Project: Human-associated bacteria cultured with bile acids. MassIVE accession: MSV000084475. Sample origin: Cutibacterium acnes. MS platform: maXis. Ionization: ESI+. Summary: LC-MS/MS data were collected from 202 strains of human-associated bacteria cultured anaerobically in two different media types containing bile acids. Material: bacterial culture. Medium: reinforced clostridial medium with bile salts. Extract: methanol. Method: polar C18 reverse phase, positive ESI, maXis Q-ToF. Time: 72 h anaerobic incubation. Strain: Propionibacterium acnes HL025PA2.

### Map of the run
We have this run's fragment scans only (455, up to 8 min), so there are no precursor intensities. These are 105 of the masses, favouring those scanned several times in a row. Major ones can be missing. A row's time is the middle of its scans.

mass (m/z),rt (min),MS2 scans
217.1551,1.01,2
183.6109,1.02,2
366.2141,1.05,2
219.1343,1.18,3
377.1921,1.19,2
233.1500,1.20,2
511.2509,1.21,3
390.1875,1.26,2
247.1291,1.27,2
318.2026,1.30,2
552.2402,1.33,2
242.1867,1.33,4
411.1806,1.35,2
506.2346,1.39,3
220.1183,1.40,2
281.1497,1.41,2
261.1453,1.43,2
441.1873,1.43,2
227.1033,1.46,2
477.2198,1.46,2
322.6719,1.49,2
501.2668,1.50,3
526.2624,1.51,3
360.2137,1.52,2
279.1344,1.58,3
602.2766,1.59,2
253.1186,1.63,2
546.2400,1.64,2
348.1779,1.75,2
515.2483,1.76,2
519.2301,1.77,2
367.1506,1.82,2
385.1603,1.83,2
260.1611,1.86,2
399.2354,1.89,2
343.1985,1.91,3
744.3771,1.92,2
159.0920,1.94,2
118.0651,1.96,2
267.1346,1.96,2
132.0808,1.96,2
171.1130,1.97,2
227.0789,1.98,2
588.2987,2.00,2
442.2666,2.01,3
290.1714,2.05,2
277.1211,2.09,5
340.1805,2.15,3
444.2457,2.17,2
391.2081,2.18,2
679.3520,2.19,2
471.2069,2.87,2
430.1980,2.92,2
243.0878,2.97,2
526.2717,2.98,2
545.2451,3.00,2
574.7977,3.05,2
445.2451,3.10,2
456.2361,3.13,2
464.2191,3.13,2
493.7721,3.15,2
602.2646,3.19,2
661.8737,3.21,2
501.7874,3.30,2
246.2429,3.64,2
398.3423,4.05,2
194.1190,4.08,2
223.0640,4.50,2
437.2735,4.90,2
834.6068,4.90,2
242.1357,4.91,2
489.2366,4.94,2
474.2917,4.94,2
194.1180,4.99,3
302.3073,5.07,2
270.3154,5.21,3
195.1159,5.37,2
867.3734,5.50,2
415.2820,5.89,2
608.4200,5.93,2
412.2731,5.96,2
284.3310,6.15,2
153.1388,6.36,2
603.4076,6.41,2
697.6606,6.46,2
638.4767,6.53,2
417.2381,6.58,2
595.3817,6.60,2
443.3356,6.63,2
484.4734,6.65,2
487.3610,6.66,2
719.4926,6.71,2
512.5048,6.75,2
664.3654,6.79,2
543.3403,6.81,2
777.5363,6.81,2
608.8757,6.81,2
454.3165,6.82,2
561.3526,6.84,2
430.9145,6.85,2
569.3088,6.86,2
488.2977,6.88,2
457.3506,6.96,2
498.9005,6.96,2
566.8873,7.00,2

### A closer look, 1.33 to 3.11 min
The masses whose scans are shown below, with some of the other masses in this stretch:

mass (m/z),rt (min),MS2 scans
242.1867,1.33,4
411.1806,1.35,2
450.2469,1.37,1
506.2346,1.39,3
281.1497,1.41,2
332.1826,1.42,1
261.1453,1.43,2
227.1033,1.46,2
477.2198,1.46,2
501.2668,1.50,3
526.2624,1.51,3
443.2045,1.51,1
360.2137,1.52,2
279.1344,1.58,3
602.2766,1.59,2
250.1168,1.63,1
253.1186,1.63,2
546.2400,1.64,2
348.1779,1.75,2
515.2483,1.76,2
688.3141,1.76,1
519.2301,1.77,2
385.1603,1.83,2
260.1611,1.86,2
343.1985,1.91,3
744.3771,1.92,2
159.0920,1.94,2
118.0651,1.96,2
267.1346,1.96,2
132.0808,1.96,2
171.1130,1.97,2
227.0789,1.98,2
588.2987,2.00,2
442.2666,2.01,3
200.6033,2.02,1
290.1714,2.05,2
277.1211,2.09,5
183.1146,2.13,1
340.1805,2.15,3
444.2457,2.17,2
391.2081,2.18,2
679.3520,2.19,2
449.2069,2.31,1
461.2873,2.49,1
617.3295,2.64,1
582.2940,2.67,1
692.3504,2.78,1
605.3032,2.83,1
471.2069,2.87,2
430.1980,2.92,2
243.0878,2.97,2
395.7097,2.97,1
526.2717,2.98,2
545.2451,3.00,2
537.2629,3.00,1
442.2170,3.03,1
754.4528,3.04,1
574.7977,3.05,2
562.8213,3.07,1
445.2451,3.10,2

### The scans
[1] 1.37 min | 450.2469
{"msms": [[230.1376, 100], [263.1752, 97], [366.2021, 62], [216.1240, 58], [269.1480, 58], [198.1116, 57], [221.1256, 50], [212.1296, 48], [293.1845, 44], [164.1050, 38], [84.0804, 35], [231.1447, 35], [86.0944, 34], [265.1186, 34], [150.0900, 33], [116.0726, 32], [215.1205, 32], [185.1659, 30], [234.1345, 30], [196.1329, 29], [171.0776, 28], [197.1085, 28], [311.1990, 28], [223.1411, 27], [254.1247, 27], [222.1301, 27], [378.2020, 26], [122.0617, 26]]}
Small ions: 84.0804 C5H10N+. Possible markers: 84.0804 (lysine or pipecolate immonium).

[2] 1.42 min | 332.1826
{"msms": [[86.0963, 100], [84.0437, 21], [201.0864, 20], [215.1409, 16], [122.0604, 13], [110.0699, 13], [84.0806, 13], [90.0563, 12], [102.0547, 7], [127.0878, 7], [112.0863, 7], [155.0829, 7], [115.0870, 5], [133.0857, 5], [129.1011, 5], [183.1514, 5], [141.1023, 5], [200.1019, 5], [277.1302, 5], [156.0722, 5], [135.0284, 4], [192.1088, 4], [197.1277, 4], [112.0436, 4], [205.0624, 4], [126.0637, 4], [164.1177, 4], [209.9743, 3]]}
C14H26N3O6+; most likely C14H25N3O6 as [M+H]+. No structure assigned. This scan alone may not settle the call. Estimated probability 0.92.
Assigned peaks:
- m/z 84.0437 C4H6NO+
- m/z 84.0806 C5H10N+
- m/z 86.0963 C5H12N+
- m/z 102.0547 C4H8NO2+
- m/z 112.0863 C5H10N3+
- m/z 115.0870 C5H11N2O+
- m/z 122.0604 C7H8NO+
- m/z 133.0857 C6H13O3+ (C8H13N3O3 lost)
- m/z 135.0284 C4H7O5+ (C10H19N3O lost)
- m/z 141.1023 C7H13N2O+ (C7H13NO5 lost)
- m/z 197.1277 C10H17N2O2+ (C4H9NO4 lost)
- m/z 200.1019 C8H14N3O3+ (C6H12O3 lost)
- m/z 201.0864 C8H13N2O4+ (C6H13NO2 lost)
- m/z 215.1409 C13H17N3+•

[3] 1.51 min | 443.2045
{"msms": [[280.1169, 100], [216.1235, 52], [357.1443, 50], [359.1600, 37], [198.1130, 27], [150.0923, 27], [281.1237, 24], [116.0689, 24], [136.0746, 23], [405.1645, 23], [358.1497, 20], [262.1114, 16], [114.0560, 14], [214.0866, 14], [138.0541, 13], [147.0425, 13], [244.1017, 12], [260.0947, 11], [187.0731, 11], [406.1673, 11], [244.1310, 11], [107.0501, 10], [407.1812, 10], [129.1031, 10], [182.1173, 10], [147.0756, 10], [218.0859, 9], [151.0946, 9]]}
C20H31N2O9+; most likely C20H30N2O9 as [M+H]+. No structure assigned. Estimated probability 0.71.
Assigned peaks:
- m/z 107.0501 C7H7O+
- m/z 129.1031 C6H13N2O+
- m/z 138.0541 C7H8NO2+
- m/z 147.0756 C5H11N2O3+
- m/z 182.1173 C10H16NO2+
- m/z 198.1130 C10H16NO3+
- m/z 214.0866 C13H12NO2+
- m/z 216.1235 C10H18NO4+
- m/z 244.1017 C7H18NO8+ (C13H13NO lost)
- m/z 262.1114 C17H14N2O+•
- m/z 280.1169 C14H18NO5+ (C6H13NO4 lost)
- m/z 281.1237 C11H21O8+ (C9H10N2O lost)
- m/z 357.1443 C19H21N2O5+
- m/z 359.1600 C19H23N2O5+
- m/z 407.1812 C20H27N2O7+ (2 H2O lost)
Candidates for C20H30N2O9 [M+H]+, with the chance of each:
- CC(C)C(NC(=O)C(Cc1ccc(O)cc1)NCC(=O)C(O)C(O)C(O)CO)C(=O)O (in silico) 6%
- CC(C)C(NC(=O)C(Cc1ccc(O)cc1)NCC1(O)OC(CO)C(O)C1O)C(=O)O (in silico) 5%
- something else 89%

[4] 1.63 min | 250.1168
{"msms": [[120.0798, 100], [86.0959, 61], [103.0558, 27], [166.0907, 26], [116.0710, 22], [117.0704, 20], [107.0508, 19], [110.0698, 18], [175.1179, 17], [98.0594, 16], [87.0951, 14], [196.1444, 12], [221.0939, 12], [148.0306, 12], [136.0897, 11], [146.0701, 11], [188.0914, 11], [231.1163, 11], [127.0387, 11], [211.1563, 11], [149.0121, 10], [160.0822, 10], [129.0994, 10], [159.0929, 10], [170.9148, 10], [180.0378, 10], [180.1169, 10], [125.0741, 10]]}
Tentative composition C10H17N3NaO3+. Another ion of the same compound would help confirm this. Estimated probability 0.72.
Assigned peaks:
- m/z 86.0959 C5H12N+ (C5H5N2NaO3 lost)
- m/z 98.0594 C5H8NO+ (C5H9N2NaO2 lost)
- m/z 110.0698 C3H9N3Na+ (C7H8O3 lost)
- m/z 116.0710 C5H10NO2+ (C5H7N2NaO lost)
- m/z 117.0704 C9H9+
- m/z 120.0798 C8H10N+ (C2H7N2NaO3 lost)
- m/z 127.0387 C6H7O3+ (C4H10N3Na lost)
- m/z 180.0378 C5H7N3NaO3+ (C5H10 lost)
- m/z 188.0914 C9H13N2NaO+•

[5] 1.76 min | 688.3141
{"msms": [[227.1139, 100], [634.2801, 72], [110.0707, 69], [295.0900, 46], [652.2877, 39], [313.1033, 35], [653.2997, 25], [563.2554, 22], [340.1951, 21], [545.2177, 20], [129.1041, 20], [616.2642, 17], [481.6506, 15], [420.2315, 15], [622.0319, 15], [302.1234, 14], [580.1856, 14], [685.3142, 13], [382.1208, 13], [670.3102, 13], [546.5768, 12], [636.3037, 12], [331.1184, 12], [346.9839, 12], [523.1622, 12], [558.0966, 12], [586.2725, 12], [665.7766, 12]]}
Precursor loses 3 H2O to 634.2801. Small ions: 110.0707 C5H8N3+. Possible markers: 110.0707 (histidine immonium).

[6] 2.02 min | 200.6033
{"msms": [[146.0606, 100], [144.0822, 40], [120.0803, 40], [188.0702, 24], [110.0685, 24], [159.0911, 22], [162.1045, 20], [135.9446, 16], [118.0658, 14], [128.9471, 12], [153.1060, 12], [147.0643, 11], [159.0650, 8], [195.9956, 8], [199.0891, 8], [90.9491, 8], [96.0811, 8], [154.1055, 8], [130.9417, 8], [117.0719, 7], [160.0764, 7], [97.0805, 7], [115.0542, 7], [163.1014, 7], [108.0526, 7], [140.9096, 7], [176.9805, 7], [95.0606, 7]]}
Unassigned.

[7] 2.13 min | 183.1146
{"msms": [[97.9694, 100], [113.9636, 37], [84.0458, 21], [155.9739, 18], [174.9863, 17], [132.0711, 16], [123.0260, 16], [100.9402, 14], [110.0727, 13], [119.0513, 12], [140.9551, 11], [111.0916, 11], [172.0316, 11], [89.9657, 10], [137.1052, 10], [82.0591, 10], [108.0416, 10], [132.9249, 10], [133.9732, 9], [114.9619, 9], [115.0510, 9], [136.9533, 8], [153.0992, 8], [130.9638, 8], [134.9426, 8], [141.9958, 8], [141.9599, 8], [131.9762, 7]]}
Small ions: 111.0916 C6H11N2+.

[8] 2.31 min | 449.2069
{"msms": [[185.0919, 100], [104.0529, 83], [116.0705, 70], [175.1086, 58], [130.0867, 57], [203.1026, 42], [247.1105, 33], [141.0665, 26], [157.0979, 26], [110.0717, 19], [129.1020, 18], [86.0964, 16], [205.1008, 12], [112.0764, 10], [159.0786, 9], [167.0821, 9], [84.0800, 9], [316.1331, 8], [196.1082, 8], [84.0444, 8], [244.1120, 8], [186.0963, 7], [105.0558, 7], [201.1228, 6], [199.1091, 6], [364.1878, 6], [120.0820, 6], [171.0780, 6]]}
Tentatively CSCCC(NC(=O)C(NC(=O)C(N)C(C)O)C(C)O)C(=O)N1CCCC1C(=O)O or a related isomer (C18H32N4O7S, [M+H]+). Estimated probability 0.57.
Assigned peaks:
- m/z 84.0444 C4H6NO+
- m/z 84.0800 C5H10N+
- m/z 86.0964 C5H12N+
- m/z 104.0529 C4H10NS+
- m/z 110.0717 C5H8N3+
- m/z 112.0764 C6H10NO+
- m/z 116.0705 C5H10NO2+
- m/z 129.1020 C6H13N2O+
- m/z 130.0867 C6H12NO2+
- m/z 141.0665 C6H9N2O2+
- m/z 157.0979 C7H13N2O2+
- m/z 167.0821 C8H11N2O2+
- m/z 175.1086 C7H15N2O3+
- m/z 185.0919 C8H13N2O3+
- m/z 196.1082 C9H14N3O2+
- m/z 201.1228 C9H17N2O3+
- m/z 203.1026 C8H15N2O4+
- m/z 247.1105 C10H19N2O3S+
- m/z 316.1331 C13H22N3O4S+ (C5H11NO3 lost)

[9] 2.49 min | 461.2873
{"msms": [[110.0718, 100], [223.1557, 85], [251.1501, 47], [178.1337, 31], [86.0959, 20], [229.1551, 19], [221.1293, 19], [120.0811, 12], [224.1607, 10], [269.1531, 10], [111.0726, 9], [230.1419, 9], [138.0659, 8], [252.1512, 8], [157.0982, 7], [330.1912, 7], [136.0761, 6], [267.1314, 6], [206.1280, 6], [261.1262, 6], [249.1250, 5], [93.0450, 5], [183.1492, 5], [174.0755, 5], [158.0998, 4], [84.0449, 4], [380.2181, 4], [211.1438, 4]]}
Small ions: 138.0659 C6H8N3O+, 136.0761 C8H10NO+, 120.0811 C8H10N+, 86.0959 C5H12N+. Possible markers: 86.0959 (leucine or isoleucine immonium).

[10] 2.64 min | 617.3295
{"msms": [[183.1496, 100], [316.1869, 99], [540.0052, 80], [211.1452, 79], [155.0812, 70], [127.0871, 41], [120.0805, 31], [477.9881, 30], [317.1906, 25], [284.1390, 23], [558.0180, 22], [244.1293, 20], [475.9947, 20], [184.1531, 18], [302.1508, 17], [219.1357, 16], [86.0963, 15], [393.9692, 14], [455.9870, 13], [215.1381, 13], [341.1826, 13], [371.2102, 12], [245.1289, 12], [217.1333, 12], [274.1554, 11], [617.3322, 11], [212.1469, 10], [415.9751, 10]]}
C30H45N6O8+; most likely C30H44N6O8 as [M+H]+. No structure assigned. Estimated probability 0.80.
Assigned peaks:
- m/z 86.0963 C5H12N+
- m/z 120.0805 C8H10N+
- m/z 127.0871 C6H11N2O+
- m/z 155.0812 C7H11N2O2+
- m/z 183.1496 C10H19N2O+
- m/z 211.1452 C11H19N2O2+
- m/z 215.1381 C10H19N2O3+
- m/z 217.1333 C13H17N2O+
- m/z 219.1357 C10H15N6+
- m/z 244.1293 C10H18N3O4+
- m/z 245.1289 C14H17N2O2+
- m/z 274.1554 C15H20N3O2+
- m/z 284.1390 C16H18N3O2+
- m/z 302.1508 C16H20N3O3+
- m/z 316.1869 C14H26N3O5+
- m/z 341.1826 C15H25N4O5+
- m/z 371.2102 C22H29NO4+•
- m/z 617.3322 C30H45N6O8+ (precursor)
Candidates for C30H44N6O8 [M+H]+, with the chance of each:
- CCC(C)C(NC(=O)C1CCCN1C(=O)C(Cc1ccccc1)NC(=O)C1CCCN1C(=O)CN)C(=O)NC(CO)C(=O)O (in silico) 8%
- CC(C)CC(NC(=O)C1CCCN1C(=O)C(Cc1ccccc1)NC(=O)C1CCCN1C(=O)CN)C(=O)NC(CO)C(=O)O (in silico) 5%
- something else 87%

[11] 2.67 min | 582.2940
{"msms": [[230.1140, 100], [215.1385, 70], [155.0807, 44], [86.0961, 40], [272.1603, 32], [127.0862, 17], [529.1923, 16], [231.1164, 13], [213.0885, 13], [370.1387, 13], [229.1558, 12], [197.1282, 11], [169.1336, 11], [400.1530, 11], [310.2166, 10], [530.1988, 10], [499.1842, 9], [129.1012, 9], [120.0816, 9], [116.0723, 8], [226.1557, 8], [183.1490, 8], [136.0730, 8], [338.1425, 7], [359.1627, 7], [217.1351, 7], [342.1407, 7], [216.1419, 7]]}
Small ions: 120.0816 C8H10N+, 86.0961 C5H12N+. Possible markers: 86.0961 (leucine or isoleucine immonium).

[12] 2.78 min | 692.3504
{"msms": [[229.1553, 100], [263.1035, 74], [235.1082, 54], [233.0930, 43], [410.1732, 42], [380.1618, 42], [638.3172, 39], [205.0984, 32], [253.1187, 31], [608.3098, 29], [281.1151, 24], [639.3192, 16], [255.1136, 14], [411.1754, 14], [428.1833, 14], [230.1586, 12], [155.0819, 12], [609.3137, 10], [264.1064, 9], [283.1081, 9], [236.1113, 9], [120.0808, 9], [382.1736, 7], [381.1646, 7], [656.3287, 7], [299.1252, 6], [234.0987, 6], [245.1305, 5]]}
Precursor loses 3 H2O to 638.3172. Small ions: 120.0808 C8H10N+.

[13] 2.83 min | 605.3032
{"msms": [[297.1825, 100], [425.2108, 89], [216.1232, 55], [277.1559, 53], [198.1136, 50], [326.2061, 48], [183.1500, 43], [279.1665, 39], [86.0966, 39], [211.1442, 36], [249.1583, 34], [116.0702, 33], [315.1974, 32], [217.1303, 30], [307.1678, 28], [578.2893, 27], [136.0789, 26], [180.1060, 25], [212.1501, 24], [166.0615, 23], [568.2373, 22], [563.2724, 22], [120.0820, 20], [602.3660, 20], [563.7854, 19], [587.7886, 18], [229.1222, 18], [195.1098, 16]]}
Small ions: 116.0702 C5H10NO2+, 86.0966 C5H12N+. Possible markers: 86.0966 (leucine or isoleucine immonium).

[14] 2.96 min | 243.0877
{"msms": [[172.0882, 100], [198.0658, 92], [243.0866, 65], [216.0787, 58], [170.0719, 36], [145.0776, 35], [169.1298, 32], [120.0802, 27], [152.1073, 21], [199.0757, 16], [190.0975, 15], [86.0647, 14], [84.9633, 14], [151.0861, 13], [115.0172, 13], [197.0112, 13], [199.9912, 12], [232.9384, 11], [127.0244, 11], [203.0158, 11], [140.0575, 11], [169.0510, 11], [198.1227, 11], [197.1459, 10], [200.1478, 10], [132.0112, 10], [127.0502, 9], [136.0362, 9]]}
Ion formula C12H11N4O2+; adduct and structure open.

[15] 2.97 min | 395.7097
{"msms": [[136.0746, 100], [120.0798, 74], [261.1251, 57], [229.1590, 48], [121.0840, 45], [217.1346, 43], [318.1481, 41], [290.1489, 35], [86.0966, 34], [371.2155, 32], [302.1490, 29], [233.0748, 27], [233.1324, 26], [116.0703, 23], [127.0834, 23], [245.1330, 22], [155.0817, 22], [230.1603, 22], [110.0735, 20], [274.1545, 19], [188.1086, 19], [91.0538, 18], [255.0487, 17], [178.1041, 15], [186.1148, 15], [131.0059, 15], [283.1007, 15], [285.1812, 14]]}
Small ions: 120.0798 C8H10N+, 116.0703 C5H10NO2+, 91.0538 C7H7+, 86.0966 C5H12N+. Possible markers: 120.0798 (phenylalanine immonium), 91.0538 (benzyl or tropylium), 86.0966 (leucine or isoleucine immonium).

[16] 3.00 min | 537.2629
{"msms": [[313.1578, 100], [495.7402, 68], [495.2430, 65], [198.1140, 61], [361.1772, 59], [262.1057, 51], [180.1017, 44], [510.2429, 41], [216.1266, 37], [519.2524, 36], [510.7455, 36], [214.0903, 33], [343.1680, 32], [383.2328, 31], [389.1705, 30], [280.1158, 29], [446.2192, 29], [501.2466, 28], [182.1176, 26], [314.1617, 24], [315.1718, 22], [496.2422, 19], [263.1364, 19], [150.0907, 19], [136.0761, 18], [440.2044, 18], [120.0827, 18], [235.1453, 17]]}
Precursor loses H2O to 519.2524. Small ions: 136.0761 C8H10NO+. Possible markers: 136.0761 (tyrosine immonium).

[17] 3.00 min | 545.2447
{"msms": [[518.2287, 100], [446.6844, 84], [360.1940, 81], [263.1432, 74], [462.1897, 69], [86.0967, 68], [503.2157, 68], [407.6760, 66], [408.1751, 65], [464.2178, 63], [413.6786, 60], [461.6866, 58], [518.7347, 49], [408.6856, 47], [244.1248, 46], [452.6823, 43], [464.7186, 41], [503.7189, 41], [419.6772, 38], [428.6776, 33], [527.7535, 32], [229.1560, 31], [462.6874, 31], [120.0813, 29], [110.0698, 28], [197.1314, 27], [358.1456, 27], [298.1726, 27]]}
Small ions: 120.0813 C8H10N+, 86.0967 C5H12N+. Possible markers: 120.0813 (phenylalanine immonium), 86.0967 (leucine or isoleucine immonium).

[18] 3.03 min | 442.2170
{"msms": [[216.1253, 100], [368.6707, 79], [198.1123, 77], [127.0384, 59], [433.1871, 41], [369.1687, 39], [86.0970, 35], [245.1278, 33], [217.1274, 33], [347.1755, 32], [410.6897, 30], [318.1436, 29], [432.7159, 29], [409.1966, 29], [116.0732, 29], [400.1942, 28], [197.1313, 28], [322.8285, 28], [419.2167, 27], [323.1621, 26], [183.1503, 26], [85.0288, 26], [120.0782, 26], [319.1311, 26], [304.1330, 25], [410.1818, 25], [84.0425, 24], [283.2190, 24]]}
Small ions: 86.0970 C5H12N+, 85.0288 C4H5O2+. Possible markers: 86.0970 (leucine or isoleucine immonium).

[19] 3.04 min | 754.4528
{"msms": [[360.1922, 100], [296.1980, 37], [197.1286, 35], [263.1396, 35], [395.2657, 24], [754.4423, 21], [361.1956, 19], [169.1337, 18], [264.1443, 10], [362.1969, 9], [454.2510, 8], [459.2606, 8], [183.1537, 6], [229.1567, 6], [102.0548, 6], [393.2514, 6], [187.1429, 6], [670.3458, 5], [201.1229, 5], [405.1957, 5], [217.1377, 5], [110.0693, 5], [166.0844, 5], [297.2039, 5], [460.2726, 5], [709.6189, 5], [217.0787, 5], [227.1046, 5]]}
C39H60N7O8+; most likely C39H59N7O8 as [M+H]+. No structure assigned. Estimated probability 0.88.
Assigned peaks:
- m/z 102.0548 C4H8NO2+
- m/z 169.1337 C9H17N2O+
- m/z 197.1286 C10H17N2O2+
- m/z 201.1229 C9H17N2O3+
- m/z 227.1046 C11H11N6+
- m/z 263.1396 C14H19N2O3+
- m/z 459.2606 C24H35N4O5+
- m/z 460.2726 C27H34N5O2+
- m/z 754.4423 C39H60N7O8+ (precursor)
Candidates for C39H59N7O8 [M+H]+, with the chance of each:
- CC(C)C(N)C(=O)N1CCCC1C(=O)NC(C(=O)NC(C(=O)N1CCCC1C(=O)N1CCCC1C(=O)NC(Cc1ccccc1)C(=O)O)C(C)C)C(C)C (in silico) 19%
- CC(C)C(NC(=O)C1CCCN1)C(=O)NC(C(=O)NC(C(=O)N1CCCC1C(=O)N1CCCC1C(=O)NC(Cc1ccccc1)C(=O)O)C(C)C)C(C)C (in silico) 3%
- something else 78%

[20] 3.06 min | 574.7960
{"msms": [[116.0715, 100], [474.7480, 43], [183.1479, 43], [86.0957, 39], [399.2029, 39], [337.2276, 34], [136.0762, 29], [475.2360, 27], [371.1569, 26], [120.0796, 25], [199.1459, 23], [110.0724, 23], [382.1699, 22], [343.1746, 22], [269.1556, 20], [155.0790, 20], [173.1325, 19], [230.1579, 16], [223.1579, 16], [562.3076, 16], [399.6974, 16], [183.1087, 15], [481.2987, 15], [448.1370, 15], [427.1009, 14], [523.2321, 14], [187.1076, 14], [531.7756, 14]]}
Small ions: 173.1325 C13H17+, 136.0762 C8H10NO+, 116.0715 C5H10NO2+, 86.0957 C5H12N+. Possible markers: 136.0762 (tyrosine immonium), 86.0957 (leucine or isoleucine immonium).

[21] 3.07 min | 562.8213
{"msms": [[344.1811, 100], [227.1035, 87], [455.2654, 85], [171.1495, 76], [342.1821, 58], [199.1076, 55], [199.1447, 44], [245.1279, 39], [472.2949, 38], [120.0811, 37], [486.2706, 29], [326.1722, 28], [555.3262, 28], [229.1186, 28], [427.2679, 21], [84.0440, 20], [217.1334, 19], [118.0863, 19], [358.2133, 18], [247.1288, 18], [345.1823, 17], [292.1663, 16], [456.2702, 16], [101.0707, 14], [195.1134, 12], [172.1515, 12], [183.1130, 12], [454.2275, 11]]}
Small ions: 171.1495 C9H19N2O+, 120.0811 C8H10N+, 118.0863 C5H12NO2+, 101.0707 C4H9N2O+, 84.0440 C4H6NO+. Possible markers: 120.0811 (phenylalanine immonium), 84.0440 (glutamate or glutamine fragment).

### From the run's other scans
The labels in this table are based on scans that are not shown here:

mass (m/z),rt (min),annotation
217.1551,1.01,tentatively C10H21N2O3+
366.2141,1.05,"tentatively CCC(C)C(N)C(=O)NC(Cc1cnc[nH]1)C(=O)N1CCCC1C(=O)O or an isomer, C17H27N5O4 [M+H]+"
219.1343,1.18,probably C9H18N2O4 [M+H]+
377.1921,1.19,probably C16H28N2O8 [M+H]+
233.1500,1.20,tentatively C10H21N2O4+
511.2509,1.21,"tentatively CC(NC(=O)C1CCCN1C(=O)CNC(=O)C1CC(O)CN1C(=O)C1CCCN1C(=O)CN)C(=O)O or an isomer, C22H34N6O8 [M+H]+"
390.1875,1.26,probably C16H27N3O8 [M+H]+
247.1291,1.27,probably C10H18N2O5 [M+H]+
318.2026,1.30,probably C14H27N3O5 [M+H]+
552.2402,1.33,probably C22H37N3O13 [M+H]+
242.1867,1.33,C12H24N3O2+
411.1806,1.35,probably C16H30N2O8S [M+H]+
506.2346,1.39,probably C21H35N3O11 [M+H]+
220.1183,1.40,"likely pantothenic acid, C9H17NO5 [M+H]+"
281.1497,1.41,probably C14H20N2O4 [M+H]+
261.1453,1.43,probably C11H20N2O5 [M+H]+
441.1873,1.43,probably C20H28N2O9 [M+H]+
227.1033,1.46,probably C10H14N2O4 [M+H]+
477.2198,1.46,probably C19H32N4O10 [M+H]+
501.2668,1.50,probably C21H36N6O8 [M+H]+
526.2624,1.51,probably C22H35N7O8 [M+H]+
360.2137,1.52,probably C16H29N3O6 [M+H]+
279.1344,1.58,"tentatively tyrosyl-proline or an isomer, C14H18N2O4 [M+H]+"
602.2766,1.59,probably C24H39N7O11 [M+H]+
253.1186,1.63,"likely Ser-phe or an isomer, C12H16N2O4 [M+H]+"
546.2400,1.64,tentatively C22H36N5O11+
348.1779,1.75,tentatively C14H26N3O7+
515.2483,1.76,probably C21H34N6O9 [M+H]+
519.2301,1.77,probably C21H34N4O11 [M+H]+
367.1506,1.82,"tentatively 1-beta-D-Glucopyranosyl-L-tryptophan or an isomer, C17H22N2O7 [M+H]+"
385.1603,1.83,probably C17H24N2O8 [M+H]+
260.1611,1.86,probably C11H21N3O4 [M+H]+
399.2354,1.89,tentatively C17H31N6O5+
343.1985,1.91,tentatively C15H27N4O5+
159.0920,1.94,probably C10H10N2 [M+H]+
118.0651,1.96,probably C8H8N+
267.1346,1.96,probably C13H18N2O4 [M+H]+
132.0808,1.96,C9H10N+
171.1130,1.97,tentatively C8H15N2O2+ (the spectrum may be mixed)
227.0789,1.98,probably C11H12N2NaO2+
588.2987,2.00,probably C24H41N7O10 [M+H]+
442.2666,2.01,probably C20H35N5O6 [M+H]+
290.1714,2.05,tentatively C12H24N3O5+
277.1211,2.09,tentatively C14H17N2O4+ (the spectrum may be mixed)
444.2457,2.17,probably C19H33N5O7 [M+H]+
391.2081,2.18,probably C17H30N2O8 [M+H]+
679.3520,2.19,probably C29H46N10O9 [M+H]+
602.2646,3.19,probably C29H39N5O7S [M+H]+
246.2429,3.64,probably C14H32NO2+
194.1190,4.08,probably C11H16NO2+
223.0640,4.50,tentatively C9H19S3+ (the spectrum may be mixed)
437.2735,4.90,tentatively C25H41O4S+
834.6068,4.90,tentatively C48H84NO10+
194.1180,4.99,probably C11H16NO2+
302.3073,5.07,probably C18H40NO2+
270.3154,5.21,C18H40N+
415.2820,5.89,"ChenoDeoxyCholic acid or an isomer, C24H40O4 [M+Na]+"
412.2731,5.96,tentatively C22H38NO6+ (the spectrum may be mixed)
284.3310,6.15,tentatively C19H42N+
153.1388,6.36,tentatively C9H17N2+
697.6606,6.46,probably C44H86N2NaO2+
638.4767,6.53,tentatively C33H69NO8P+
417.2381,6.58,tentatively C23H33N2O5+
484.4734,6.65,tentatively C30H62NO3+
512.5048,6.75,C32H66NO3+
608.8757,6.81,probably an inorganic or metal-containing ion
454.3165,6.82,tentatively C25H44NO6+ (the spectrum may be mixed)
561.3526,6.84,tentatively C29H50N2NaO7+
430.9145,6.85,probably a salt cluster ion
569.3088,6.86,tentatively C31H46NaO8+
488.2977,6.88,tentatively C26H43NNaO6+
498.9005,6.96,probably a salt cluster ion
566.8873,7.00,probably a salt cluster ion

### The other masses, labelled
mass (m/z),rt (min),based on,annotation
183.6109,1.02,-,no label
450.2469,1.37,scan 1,no label
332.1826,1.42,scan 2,probably C14H25N3O6 [M+H]+
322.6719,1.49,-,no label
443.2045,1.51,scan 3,probably C20H30N2O9 [M+H]+
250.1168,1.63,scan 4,tentatively C10H17N3NaO3+
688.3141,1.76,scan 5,no label
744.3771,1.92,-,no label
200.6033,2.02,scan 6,no label
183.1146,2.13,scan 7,no label
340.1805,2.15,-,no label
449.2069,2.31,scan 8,"tentatively CSCCC(NC(=O)C(NC(=O)C(N)C(C)O)C(C)O)C(=O)N1CCCC1C(=O)O or an isomer, C18H32N4O7S [M+H]+"
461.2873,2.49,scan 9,no label
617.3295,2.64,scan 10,probably C30H44N6O8 [M+H]+
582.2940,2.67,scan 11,no label
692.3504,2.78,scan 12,no label
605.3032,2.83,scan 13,no label
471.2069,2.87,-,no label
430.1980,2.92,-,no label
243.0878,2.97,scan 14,probably C12H11N4O2+
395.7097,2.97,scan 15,no label
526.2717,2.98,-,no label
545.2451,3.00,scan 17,no label
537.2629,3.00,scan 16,no label
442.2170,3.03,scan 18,no label
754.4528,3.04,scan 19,probably C39H59N7O8 [M+H]+
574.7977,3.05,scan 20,no label
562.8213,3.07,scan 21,no label
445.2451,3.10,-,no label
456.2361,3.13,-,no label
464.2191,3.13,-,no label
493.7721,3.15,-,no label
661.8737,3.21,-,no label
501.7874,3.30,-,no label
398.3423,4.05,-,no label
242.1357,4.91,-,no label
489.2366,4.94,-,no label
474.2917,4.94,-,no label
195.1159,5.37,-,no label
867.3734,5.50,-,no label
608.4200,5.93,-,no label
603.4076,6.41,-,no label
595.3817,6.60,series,"likely a PEG-type polymer or detergent, in a series with steps of C2H4O"
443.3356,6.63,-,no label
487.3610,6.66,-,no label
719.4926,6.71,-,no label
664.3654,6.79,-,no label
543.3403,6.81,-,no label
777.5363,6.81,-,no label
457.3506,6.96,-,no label